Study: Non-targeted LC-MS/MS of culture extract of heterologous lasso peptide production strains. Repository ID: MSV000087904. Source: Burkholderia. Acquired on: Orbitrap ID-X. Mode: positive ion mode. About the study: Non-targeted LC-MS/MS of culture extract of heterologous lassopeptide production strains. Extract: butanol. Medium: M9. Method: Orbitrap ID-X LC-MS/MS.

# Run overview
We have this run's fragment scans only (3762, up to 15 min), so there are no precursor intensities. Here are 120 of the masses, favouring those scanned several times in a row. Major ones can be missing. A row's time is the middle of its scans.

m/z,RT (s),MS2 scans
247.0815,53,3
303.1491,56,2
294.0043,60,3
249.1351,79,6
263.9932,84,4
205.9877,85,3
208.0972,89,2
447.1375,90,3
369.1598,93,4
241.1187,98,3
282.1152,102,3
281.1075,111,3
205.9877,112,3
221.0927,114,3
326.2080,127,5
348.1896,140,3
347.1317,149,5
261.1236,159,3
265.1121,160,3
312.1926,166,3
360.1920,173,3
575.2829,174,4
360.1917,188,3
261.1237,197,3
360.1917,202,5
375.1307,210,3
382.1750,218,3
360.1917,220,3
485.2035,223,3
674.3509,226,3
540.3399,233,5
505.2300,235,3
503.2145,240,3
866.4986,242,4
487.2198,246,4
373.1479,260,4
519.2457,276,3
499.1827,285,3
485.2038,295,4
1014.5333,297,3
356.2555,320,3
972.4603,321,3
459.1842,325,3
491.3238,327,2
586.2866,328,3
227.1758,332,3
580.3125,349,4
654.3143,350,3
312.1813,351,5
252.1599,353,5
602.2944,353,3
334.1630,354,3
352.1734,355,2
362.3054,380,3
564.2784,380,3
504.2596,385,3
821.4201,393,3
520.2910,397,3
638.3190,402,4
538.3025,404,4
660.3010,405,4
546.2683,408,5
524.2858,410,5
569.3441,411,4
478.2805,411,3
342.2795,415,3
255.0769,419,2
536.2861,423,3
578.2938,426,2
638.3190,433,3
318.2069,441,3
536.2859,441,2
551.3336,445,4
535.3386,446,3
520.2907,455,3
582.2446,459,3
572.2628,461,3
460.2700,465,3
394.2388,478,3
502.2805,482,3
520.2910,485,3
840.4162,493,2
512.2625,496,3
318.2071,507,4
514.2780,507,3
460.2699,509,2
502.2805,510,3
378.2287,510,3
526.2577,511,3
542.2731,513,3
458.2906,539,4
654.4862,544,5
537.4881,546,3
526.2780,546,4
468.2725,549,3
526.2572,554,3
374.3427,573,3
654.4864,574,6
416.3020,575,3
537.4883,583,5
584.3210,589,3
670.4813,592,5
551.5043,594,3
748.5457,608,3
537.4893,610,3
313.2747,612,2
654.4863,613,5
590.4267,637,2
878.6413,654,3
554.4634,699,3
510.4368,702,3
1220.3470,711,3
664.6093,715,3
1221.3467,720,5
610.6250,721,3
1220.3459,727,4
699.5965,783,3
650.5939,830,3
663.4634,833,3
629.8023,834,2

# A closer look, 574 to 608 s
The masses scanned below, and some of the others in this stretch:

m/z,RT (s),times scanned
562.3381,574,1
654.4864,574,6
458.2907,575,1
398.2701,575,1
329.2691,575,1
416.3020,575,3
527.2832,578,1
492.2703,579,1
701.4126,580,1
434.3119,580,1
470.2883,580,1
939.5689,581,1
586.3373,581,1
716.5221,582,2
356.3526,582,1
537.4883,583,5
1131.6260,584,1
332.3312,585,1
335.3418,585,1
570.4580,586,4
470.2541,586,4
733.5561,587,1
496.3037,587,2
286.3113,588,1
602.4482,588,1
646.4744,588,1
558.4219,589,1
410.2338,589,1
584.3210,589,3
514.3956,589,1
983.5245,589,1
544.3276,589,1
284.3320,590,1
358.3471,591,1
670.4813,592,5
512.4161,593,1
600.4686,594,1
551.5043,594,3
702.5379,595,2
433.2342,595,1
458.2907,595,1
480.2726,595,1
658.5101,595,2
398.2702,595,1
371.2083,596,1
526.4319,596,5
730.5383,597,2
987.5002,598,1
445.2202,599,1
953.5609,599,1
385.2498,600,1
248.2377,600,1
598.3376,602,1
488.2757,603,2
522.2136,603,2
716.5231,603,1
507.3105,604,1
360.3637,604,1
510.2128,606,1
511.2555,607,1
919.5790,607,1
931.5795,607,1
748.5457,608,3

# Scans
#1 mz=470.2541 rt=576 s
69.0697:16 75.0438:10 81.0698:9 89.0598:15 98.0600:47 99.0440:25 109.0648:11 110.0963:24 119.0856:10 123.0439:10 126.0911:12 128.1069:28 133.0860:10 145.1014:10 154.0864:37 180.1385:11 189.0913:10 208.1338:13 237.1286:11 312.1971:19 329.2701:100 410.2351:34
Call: Composition C27H36NO6+; not identified further.
Assigned peaks: 69.0697 = C5H9+ | 75.0438 = C3H7O2+ | 81.0698 = C6H9+ | 98.0600 = C5H8NO+ | 99.0440 = C5H7O2+ | 109.0648 = C7H9O+ | 110.0963 = C7H12N+ | 119.0856 = C9H11+ | 123.0439 = C7H7O2+ | 126.0911 = C7H12NO+ | 128.1069 = C7H14NO+ | 145.1014 = C11H13+ | 154.0864 = C8H12NO2+ | 180.1385 = C11H18NO+ | 189.0913 = C12H13O2+ | 208.1338 = C12H18NO2+

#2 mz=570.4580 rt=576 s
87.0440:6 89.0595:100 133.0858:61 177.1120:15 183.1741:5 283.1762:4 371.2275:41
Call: C29H64NO9+; most likely C29H60O9 as [M+NH4]+. No structure assigned. Class: Organooxygen compounds.
Assigned peaks: 87.0440 = C4H7O2+ | 89.0595 = C4H9O2+ | 133.0858 = C6H13O3+ | 177.1120 = C8H17O4+ | 183.1741 = C12H23O+ | 283.1762 = C12H27O7+ | 371.2275 = C16H35O9+
Chance of each structure for C29H60O9 [M+NH4]+: CCCCCCCCCCCC(C)OCCOCCOCCOCCOCCOCCOCCOCCO: 26% | CCCCCCCCCCCCCOCCOCCOCCOCCOCCOCCOCCOCCO: 14% | CCCCCCCCCCC(CC)OCCOCCOCCOCCOCCOCCOCCOCCO (in silico): 4% | CCCCCCC(CCCCCC)OCCOCCOCCOCCOCCOCCOCCOCCO (in silico): 3% | none of these: 53%

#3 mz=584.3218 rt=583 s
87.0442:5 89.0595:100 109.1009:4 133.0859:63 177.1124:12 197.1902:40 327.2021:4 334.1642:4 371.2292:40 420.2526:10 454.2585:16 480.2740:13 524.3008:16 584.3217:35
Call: C31H47NNaO8+; most likely C31H47NO8 as [M+Na]+. No structure assigned. This scan alone may not settle the call.
Assigned peaks: 87.0442 = C4H7O2+ | 109.1009 = C8H13+ | 197.1902 = C13H25O+ | 327.2021 = C14H31O8+ | 334.1642 = C18H24NO5+ | 420.2526 = C25H35NNaO3+ | 454.2585 = C27H36NO5+ | 480.2740 = C29H38NO5+ | 524.3008 = C31H42NO6+ | 584.3217 = C31H47NNaO8+ precursor

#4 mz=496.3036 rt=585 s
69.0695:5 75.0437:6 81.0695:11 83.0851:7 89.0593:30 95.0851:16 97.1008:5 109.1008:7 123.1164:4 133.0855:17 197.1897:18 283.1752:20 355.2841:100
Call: Tentative composition C23H47NO8P+.
Assigned peaks: 69.0695 = C5H9+ | 75.0437 = C3H7O2+ | 81.0695 = C6H9+ | 83.0851 = C6H11+ | 89.0593 = C4H9O2+ | 95.0851 = C7H11+ | 97.1008 = C7H13+ | 109.1008 = C8H13+ | 123.1164 = C9H15+ | 133.0855 = C6H13O3+ | 197.1897 = C13H25O+ | 355.2841 = C21H39O4+

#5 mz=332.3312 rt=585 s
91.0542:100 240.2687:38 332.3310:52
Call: [M]+ of C23H42N: Benzyl-dimethyl-tetradecylammonium, CCCCCCCCCCCCCC[N+](C)(C)Cc1ccccc1, or an isomer much like it. Class: Benzene and substituted derivatives.
Assigned peaks: 91.0542 = C7H7+ | 240.2687 = C16H34N+ (C7H8 lost) | 332.3310 = C23H42N+ precursor

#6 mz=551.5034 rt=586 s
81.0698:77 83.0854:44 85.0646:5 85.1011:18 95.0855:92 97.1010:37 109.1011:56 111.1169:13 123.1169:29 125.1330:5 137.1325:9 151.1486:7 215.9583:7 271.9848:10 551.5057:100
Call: Tentative composition C35H67O4+. Class: Glycerolipids.
Assigned peaks: 81.0698 = C6H9+ | 83.0854 = C6H11+ | 85.0646 = C5H9O+ | 85.1011 = C6H13+ | 95.0855 = C7H11+ | 97.1010 = C7H13+ | 109.1011 = C8H13+ | 111.1169 = C8H15+ | 123.1169 = C9H15+ | 125.1330 = C9H17+ | 137.1325 = C10H17+ | 151.1486 = C11H19+ | 551.5057 = C35H67O4+ precursor

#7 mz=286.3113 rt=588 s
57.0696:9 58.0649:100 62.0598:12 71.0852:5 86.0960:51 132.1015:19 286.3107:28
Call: Tentative composition C18H40NO+.
Assigned peaks: 57.0696 = C4H9+ | 58.0649 = C3H8N+ | 62.0598 = C2H8NO+ | 71.0852 = C5H11+ | 86.0960 = C5H12N+ | 286.3107 = C18H40NO+ precursor

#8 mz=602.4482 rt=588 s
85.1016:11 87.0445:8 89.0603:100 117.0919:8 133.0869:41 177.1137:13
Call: C29H64NO11+; most likely C29H60O11 as [M+NH4]+. No structure assigned. Class: Organooxygen compounds.
Assigned peaks: 85.1016 = C6H13+ | 87.0445 = C4H7O2+ | 89.0603 = C4H9O2+ | 117.0919 = C6H13O2+ | 133.0869 = C6H13O3+
Chance of each structure for C29H60O11 [M+NH4]+: CCCCCCCCCOCCOCCOCCOCCOCCOCCOCCOCCOCCOCCO: 49% | none of these: 51%

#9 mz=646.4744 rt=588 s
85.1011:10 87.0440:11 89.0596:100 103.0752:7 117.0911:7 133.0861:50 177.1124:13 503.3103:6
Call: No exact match. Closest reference: Polidocanol, CCCCCCCCCCCCOCCOCCOCCOCCOCCOCCOCCOCCOCCO ([M+NH4]+ 600.4681), shifted by +46.0055 (+CH2O2). That gives C31H64O12 ([M+NH4]+). The scaffold is a hypothesis.
Assigned peaks: 85.1011 = C6H13+ | 87.0440 = C4H7O2+ | 89.0596 = C4H9O2+ | 103.0752 = C5H11O2+ | 117.0911 = C6H13O2+ | 133.0861 = C6H13O3+ | 177.1124 = C8H17O4+

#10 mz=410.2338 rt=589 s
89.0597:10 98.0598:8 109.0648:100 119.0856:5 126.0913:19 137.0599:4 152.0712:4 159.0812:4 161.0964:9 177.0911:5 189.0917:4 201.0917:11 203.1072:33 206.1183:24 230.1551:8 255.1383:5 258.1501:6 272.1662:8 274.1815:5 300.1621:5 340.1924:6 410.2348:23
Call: Tentative composition C25H32NO4+.
Assigned peaks: 98.0598 = C5H8NO+ | 109.0648 = C7H9O+ | 119.0856 = C9H11+ | 126.0913 = C7H12NO+ | 137.0599 = C8H9O2+ | 152.0712 = C8H10NO2+ | 159.0812 = C11H11O+ | 161.0964 = C11H13O+ | 177.0911 = C11H13O2+ | 189.0917 = C12H13O2+ | 201.0917 = C13H13O2+ | 203.1072 = C13H15O2+ | 206.1183 = C12H16NO2+ | 255.1383 = C17H19O2+ | 410.2348 = C25H32NO4+ precursor

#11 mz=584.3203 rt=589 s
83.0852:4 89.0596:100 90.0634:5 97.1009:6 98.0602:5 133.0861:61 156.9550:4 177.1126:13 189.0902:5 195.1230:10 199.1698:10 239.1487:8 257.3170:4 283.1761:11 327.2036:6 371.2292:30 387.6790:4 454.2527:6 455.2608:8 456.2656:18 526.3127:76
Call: C31H47NNaO8+; most likely C31H47NO8 as [M+Na]+. No structure assigned. This scan alone may not settle the call.
Assigned peaks: 83.0852 = C6H11+ | 97.1009 = C7H13+ | 98.0602 = C5H8NO+ | 189.0902 = C12H13O2+ | 195.1230 = C8H19O5+ | 199.1698 = C12H23O2+ | 239.1487 = C10H23O6+ | 283.1761 = C12H27O7+ | 455.2608 = C22H40NaO8+ | 526.3127 = C29H45NNaO6+ (C2H2O2 lost)
Chance of each structure for C31H47NO8 [M+Na]+: CCCC(=O)CC1CC2(CO2)C(O)C(C=CC(C)=CCC2OC(C)C(NC(=O)C=CC(C)OC(C)=O)CC2C)O1: 10% | none of these: 90%

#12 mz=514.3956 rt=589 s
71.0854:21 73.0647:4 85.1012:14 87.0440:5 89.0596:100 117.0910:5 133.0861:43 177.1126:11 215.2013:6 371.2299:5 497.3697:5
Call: C25H56NO9+; most likely C25H52O9 as [M+NH4]+. No structure assigned. Class: Organooxygen compounds.
Assigned peaks: 71.0854 = C5H11+ | 73.0647 = C4H9O+ | 85.1012 = C6H13+ | 87.0440 = C4H7O2+ | 89.0596 = C4H9O2+ | 117.0910 = C6H13O2+ | 133.0861 = C6H13O3+ | 177.1126 = C8H17O4+ | 215.2013 = C13H27O2+ | 497.3697 = C25H53O9+ (NH3 lost)
Chance of each structure for C25H52O9 [M+NH4]+: CCCCCCCCCOCCOCCOCCOCCOCCOCCOCCOCCO: 46% | CC(C)CCCCCCOCCOCCOCCOCCOCCOCCOCCOCCO (in silico): 3% | none of these: 51%

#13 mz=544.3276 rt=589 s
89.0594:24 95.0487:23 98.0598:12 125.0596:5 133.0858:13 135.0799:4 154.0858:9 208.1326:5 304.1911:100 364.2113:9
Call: Tentative formulas, best first: C31H46NO7+ 0.84. Under C31H46NO7+: fragments: 364.2113 C20H30NO5+, 304.1911 C18H26NO3+, 208.1326 C12H18NO2+, 154.0858 C8H12NO2+, 135.0799 C9H11O+, 125.0596 C7H9O2+, 98.0598 C5H8NO+, 95.0487 C6H7O+. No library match.

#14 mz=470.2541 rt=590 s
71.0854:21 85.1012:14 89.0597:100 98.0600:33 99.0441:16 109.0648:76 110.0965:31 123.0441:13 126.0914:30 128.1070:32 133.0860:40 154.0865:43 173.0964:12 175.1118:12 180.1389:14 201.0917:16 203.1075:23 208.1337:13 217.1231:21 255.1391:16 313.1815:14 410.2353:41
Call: Tentative composition C27H36NO6+.
Assigned peaks: 71.0854 = C5H11+ | 85.1012 = C6H13+ | 98.0600 = C5H8NO+ | 99.0441 = C5H7O2+ | 109.0648 = C7H9O+ | 110.0965 = C7H12N+ | 123.0441 = C7H7O2+ | 126.0914 = C7H12NO+ | 128.1070 = C7H14NO+ | 154.0865 = C8H12NO2+ | 173.0964 = C12H13O+ | 175.1118 = C12H15O+ | 180.1389 = C11H18NO+ | 201.0917 = C13H13O2+ | 203.1075 = C13H15O2+ | 208.1337 = C12H18NO2+ | 217.1231 = C14H17O2+
Chance of each structure: Tuberine, CC(=O)OC(C)(C)C1CCC(C)(C(O)COc2ccc(CCNC(=O)c3ccccc3)cc2)O1 as [M+H]+: 9% | CC12CCC(COC(=O)c3ccccc3)C(C)(CCc3ccoc3)C1CC(O)C=C2C(=O)O as [M+NH4]+: 3% | none of these: 88%

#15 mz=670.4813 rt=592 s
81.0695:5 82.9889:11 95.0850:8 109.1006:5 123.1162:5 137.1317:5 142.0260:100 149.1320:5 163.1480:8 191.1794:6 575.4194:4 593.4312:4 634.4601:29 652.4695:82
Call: Mass differences fit H2O to 652.4695, 2 H2O to 634.4601. Tentative formulas, best first: C37H69NO7P+ 0.82; C39H64N3O6+ 0.17. If right, neutral C37H68NO7P, [M+H]+. Under C37H69NO7P+: assigned ions: 652.4695 C37H67NO6P+, 634.4601 C37H65NO5P+, 593.4312 C35H62O5P+, 191.1794 C14H23+, 163.1480 C12H19+, 149.1320 C11H17+, 142.0260 C2H9NO4P+, 137.1317 C10H17+, 123.1162 C9H15+, 109.1006 C8H13+, 95.0850 C7H11+, 82.9889 H4O3P+, 81.0695 C6H9+. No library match.

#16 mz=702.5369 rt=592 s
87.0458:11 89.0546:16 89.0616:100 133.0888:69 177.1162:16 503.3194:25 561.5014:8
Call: Tentative composition C35H76NO12+. Some main peaks are unassigned, so the spectrum may be mixed.

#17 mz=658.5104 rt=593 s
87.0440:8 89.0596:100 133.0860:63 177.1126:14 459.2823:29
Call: C33H72NO11+; most likely C33H68O11 as [M+NH4]+. No structure assigned. Class: Organooxygen compounds.
Assigned peaks: 87.0440 = C4H7O2+ | 89.0596 = C4H9O2+ | 133.0860 = C6H13O3+ | 177.1126 = C8H17O4+
Chance of each structure for C33H68O11 [M+NH4]+: C13-Alcohol-10-ethoxylate, CCCCCCCCCCCCCOCCOCCOCCOCCOCCOCCOCCOCCOCCOCCO: 23% | CCCCCCCCCCCC(C)OCCOCCOCCOCCOCCOCCOCCOCCOCCOCCO: 20% | CC(C)CCCCCCCCCCOCCOCCOCCOCCOCCOCCOCCOCCOCCOCCO: 5% | none of these: 52%

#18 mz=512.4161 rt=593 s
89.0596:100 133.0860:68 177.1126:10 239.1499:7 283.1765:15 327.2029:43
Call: C26H58NO8+; most likely C26H54O8 as [M+NH4]+. No structure assigned. Class: Organooxygen compounds.
Assigned peaks: 89.0596 = C4H9O2+ | 133.0860 = C6H13O3+ | 177.1126 = C8H17O4+ | 239.1499 = C10H23O6+

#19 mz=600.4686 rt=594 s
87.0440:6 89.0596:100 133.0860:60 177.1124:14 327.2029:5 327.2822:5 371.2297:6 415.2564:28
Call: Likely Polidocanol, CCCCCCCCCCCCOCCOCCOCCOCCOCCOCCOCCOCCOCCO or a close isomer (C30H62O10, [M+NH4]+). Class: Organooxygen compounds.
Assigned peaks: 87.0440 = C4H7O2+ | 89.0596 = C4H9O2+ | 133.0860 = C6H13O3+ | 177.1124 = C8H17O4+

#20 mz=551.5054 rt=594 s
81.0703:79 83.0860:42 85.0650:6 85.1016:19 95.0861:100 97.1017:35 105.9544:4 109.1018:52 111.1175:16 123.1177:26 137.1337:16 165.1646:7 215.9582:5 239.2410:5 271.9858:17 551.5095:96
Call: Fragments with one fitting formula: 97.1017 C7H13+, 95.0861 C7H11+, 85.1016 C6H13+, 85.0650 C5H9O+, 83.0860 C6H11+, 81.0703 C6H9+. Formula: undetermined. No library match.

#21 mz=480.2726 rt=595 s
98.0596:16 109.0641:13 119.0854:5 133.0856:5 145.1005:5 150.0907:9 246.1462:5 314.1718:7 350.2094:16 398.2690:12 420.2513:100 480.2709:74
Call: C27H39NNaO5+; most likely C27H39NO5 as [M+Na]+. No structure assigned.
Assigned peaks: 98.0596 = C5H8NO+ | 109.0641 = C7H9O+ | 119.0854 = C9H11+ | 145.1005 = C11H13+ | 150.0907 = C9H12NO+ | 246.1462 = C13H21NNaO2+ | 314.1718 = C17H25NNaO3+ | 350.2094 = C21H29NNaO2+ | 398.2690 = C25H36NO3+ (C2H3NaO2 lost) | 420.2513 = C25H35NNaO3+ (C2H4O2 lost) | 480.2709 = C27H39NNaO5+ precursor

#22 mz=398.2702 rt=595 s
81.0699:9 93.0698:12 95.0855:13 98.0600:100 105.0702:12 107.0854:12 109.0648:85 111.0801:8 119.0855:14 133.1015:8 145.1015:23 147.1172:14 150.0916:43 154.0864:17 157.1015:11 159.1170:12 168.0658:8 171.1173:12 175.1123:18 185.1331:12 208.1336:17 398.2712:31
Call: Tentative composition C25H36NO3+.
Assigned peaks: 81.0699 = C6H9+ | 93.0698 = C7H9+ | 95.0855 = C7H11+ | 98.0600 = C5H8NO+ | 105.0702 = C8H9+ | 107.0854 = C8H11+ | 109.0648 = C7H9O+ | 111.0801 = C7H11O+ | 119.0855 = C9H11+ | 133.1015 = C10H13+ | 145.1015 = C11H13+ | 147.1172 = C11H15+ | 150.0916 = C9H12NO+ | 154.0864 = C8H12NO2+ | 157.1015 = C12H13+ | 159.1170 = C12H15+ | 168.0658 = C8H10NO3+ | 171.1173 = C13H15+ | 175.1123 = C12H15O+ | 185.1331 = C14H17+ | 208.1336 = C12H18NO2+ | 398.2712 = C25H36NO3+ precursor

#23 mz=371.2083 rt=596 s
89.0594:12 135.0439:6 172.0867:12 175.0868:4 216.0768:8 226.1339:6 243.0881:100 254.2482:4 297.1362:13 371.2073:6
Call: Tentative formulas, best first: C20H27N4O3+ 0.78. If right, neutral C20H26N4O3, [M+H]+. Under C20H27N4O3+: fragments: 243.0881 C12H11N4O2+, 226.1339 C14H16N3+, 216.0768 C11H10N3O2+, 175.0868 C10H11N2O+, 172.0867 C10H10N3+, 135.0439 C8H7O2+. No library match.

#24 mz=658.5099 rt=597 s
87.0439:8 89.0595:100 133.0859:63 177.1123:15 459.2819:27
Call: C33H72NO11+; most likely C33H68O11 as [M+NH4]+. No structure assigned. Class: Organooxygen compounds.
Assigned peaks: 87.0439 = C4H7O2+ | 89.0595 = C4H9O2+ | 133.0859 = C6H13O3+ | 177.1123 = C8H17O4+
Chance of each structure for C33H68O11 [M+NH4]+: C13-Alcohol-10-ethoxylate, CCCCCCCCCCCCCOCCOCCOCCOCCOCCOCCOCCOCCOCCOCCO: 23% | CCCCCCCCCCCC(C)OCCOCCOCCOCCOCCOCCOCCOCCOCCOCCO: 20% | CC(C)CCCCCCCCCCOCCOCCOCCOCCOCCOCCOCCOCCOCCOCCO: 5% | none of these: 52%

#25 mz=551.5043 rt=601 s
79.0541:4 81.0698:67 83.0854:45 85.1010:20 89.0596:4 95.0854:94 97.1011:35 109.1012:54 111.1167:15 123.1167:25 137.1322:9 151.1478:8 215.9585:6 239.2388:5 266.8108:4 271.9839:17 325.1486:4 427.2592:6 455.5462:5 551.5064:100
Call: Tentative composition C35H67O4+.
Assigned peaks: 79.0541 = C6H7+ | 81.0698 = C6H9+ | 83.0854 = C6H11+ | 85.1010 = C6H13+ | 95.0854 = C7H11+ | 97.1011 = C7H13+ | 109.1012 = C8H13+ | 111.1167 = C8H15+ | 123.1167 = C9H15+ | 137.1322 = C10H17+ | 151.1478 = C11H19+ | 551.5064 = C35H67O4+ precursor

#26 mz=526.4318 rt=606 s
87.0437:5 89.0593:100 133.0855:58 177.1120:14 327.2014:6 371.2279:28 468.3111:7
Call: C27H60NO8+; most likely C27H56O8 as [M+NH4]+. No structure assigned. Class: Organooxygen compounds.
Assigned peaks: 87.0437 = C4H7O2+ | 327.2014 = C14H31O8+
Chance of each structure for C27H56O8 [M+NH4]+: CCCCCCCCCCCCCOCCOCCOCCOCCOCCOCCOCCO: 19% | CCCCCCCCCCCC(C)OCCOCCOCCOCCOCCOCCOCCO (in silico): 10% | none of these: 71%

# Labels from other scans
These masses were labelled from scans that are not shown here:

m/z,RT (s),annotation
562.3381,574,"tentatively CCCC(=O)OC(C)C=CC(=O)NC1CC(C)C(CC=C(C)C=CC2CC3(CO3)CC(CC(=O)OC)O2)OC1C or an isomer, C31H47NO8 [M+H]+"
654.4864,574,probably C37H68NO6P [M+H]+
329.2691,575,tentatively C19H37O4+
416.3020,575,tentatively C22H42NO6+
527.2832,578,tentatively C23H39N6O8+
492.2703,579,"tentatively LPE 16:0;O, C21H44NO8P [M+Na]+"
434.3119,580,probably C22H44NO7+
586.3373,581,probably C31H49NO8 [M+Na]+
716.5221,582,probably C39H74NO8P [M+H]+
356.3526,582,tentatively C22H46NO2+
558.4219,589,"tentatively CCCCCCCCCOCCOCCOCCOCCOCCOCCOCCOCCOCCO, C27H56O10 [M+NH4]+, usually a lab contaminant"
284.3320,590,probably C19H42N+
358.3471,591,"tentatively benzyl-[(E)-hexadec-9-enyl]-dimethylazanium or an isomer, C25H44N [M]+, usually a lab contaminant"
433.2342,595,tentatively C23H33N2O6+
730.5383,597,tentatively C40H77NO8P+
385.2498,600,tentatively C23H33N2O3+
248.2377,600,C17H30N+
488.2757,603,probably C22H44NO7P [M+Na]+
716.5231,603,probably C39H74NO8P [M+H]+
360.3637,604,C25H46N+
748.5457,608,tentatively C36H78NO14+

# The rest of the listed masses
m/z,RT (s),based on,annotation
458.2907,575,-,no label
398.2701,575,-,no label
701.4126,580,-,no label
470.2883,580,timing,probably [M+H]+ of the molecule that gives 492.2703 (tentatively LPE 16:0;O)
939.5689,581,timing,probably [2M+H]+ of the molecule that gives 492.2703 (tentatively LPE 16:0;O)
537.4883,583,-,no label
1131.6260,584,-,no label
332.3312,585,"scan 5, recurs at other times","Benzyl-dimethyl-tetradecylammonium or an isomer, C23H42N [M]+, usually a lab contaminant (perhaps background, or a peak's tail)"
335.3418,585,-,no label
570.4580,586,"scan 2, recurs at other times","probably C29H60O9 [M+NH4]+ (perhaps background, or a peak's tail)"
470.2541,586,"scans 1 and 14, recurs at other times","C27H36NO6+ (perhaps background, or a peak's tail)"
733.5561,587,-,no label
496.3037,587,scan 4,tentatively C23H47NO8P+
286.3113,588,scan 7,tentatively C18H40NO+
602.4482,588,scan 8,probably C29H60O11 [M+NH4]+
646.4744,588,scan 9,probably C31H64O12 [M+NH4]+
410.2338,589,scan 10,tentatively C25H32NO4+
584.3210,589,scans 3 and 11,probably C31H47NO8 [M+Na]+
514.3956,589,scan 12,probably C25H52O9 [M+NH4]+
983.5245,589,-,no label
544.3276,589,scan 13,no label
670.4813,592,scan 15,no label
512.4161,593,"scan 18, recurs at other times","probably C26H54O8 [M+NH4]+ (perhaps background, or a peak's tail)"
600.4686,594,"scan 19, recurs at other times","likely Polidocanol or an isomer, C30H62O10 [M+NH4]+, usually a lab contaminant (perhaps background, or a peak's tail)"
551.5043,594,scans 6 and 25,tentatively C35H67O4+
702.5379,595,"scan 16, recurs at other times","tentatively C35H76NO12+ (the spectrum may be mixed) (perhaps background, or a peak's tail)"
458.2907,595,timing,probably [M+H]+ of the molecule that gives 480.2726 (C27H39NO5)
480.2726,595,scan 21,probably C27H39NO5 [M+Na]+
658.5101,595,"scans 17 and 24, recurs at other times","probably C33H68O11 [M+NH4]+ (perhaps background, or a peak's tail)"
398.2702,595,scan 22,tentatively C25H36NO3+
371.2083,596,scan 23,no label
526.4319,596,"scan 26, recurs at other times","probably C27H56O8 [M+NH4]+ (perhaps background, or a peak's tail)"
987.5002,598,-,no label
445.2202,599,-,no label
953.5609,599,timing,probably [2M+Na]+ of the molecule that gives 488.2757 (C22H44NO7P)
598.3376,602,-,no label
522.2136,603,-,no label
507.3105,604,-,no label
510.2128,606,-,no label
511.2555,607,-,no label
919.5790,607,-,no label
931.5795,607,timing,probably [2M+H]+ of the molecule that gives 488.2757 (C22H44NO7P)

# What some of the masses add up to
- At 579 s, 3 masses probably come from one molecule, tentatively LPE 16:0;O (C21H44NO8P): 492.2703 [M+Na]+, 470.2883 [M+H]+ and 939.5689 [2M+H]+.
- At 595 s, 2 masses probably come from one molecule, C27H39NO5: 480.2726 [M+Na]+ and 458.2907 [M+H]+.
- At 603 s, 3 masses probably come from one molecule, C22H44NO7P: 488.2757 [M+Na]+, 931.5795 [2M+H]+ and 953.5609 [2M+Na]+.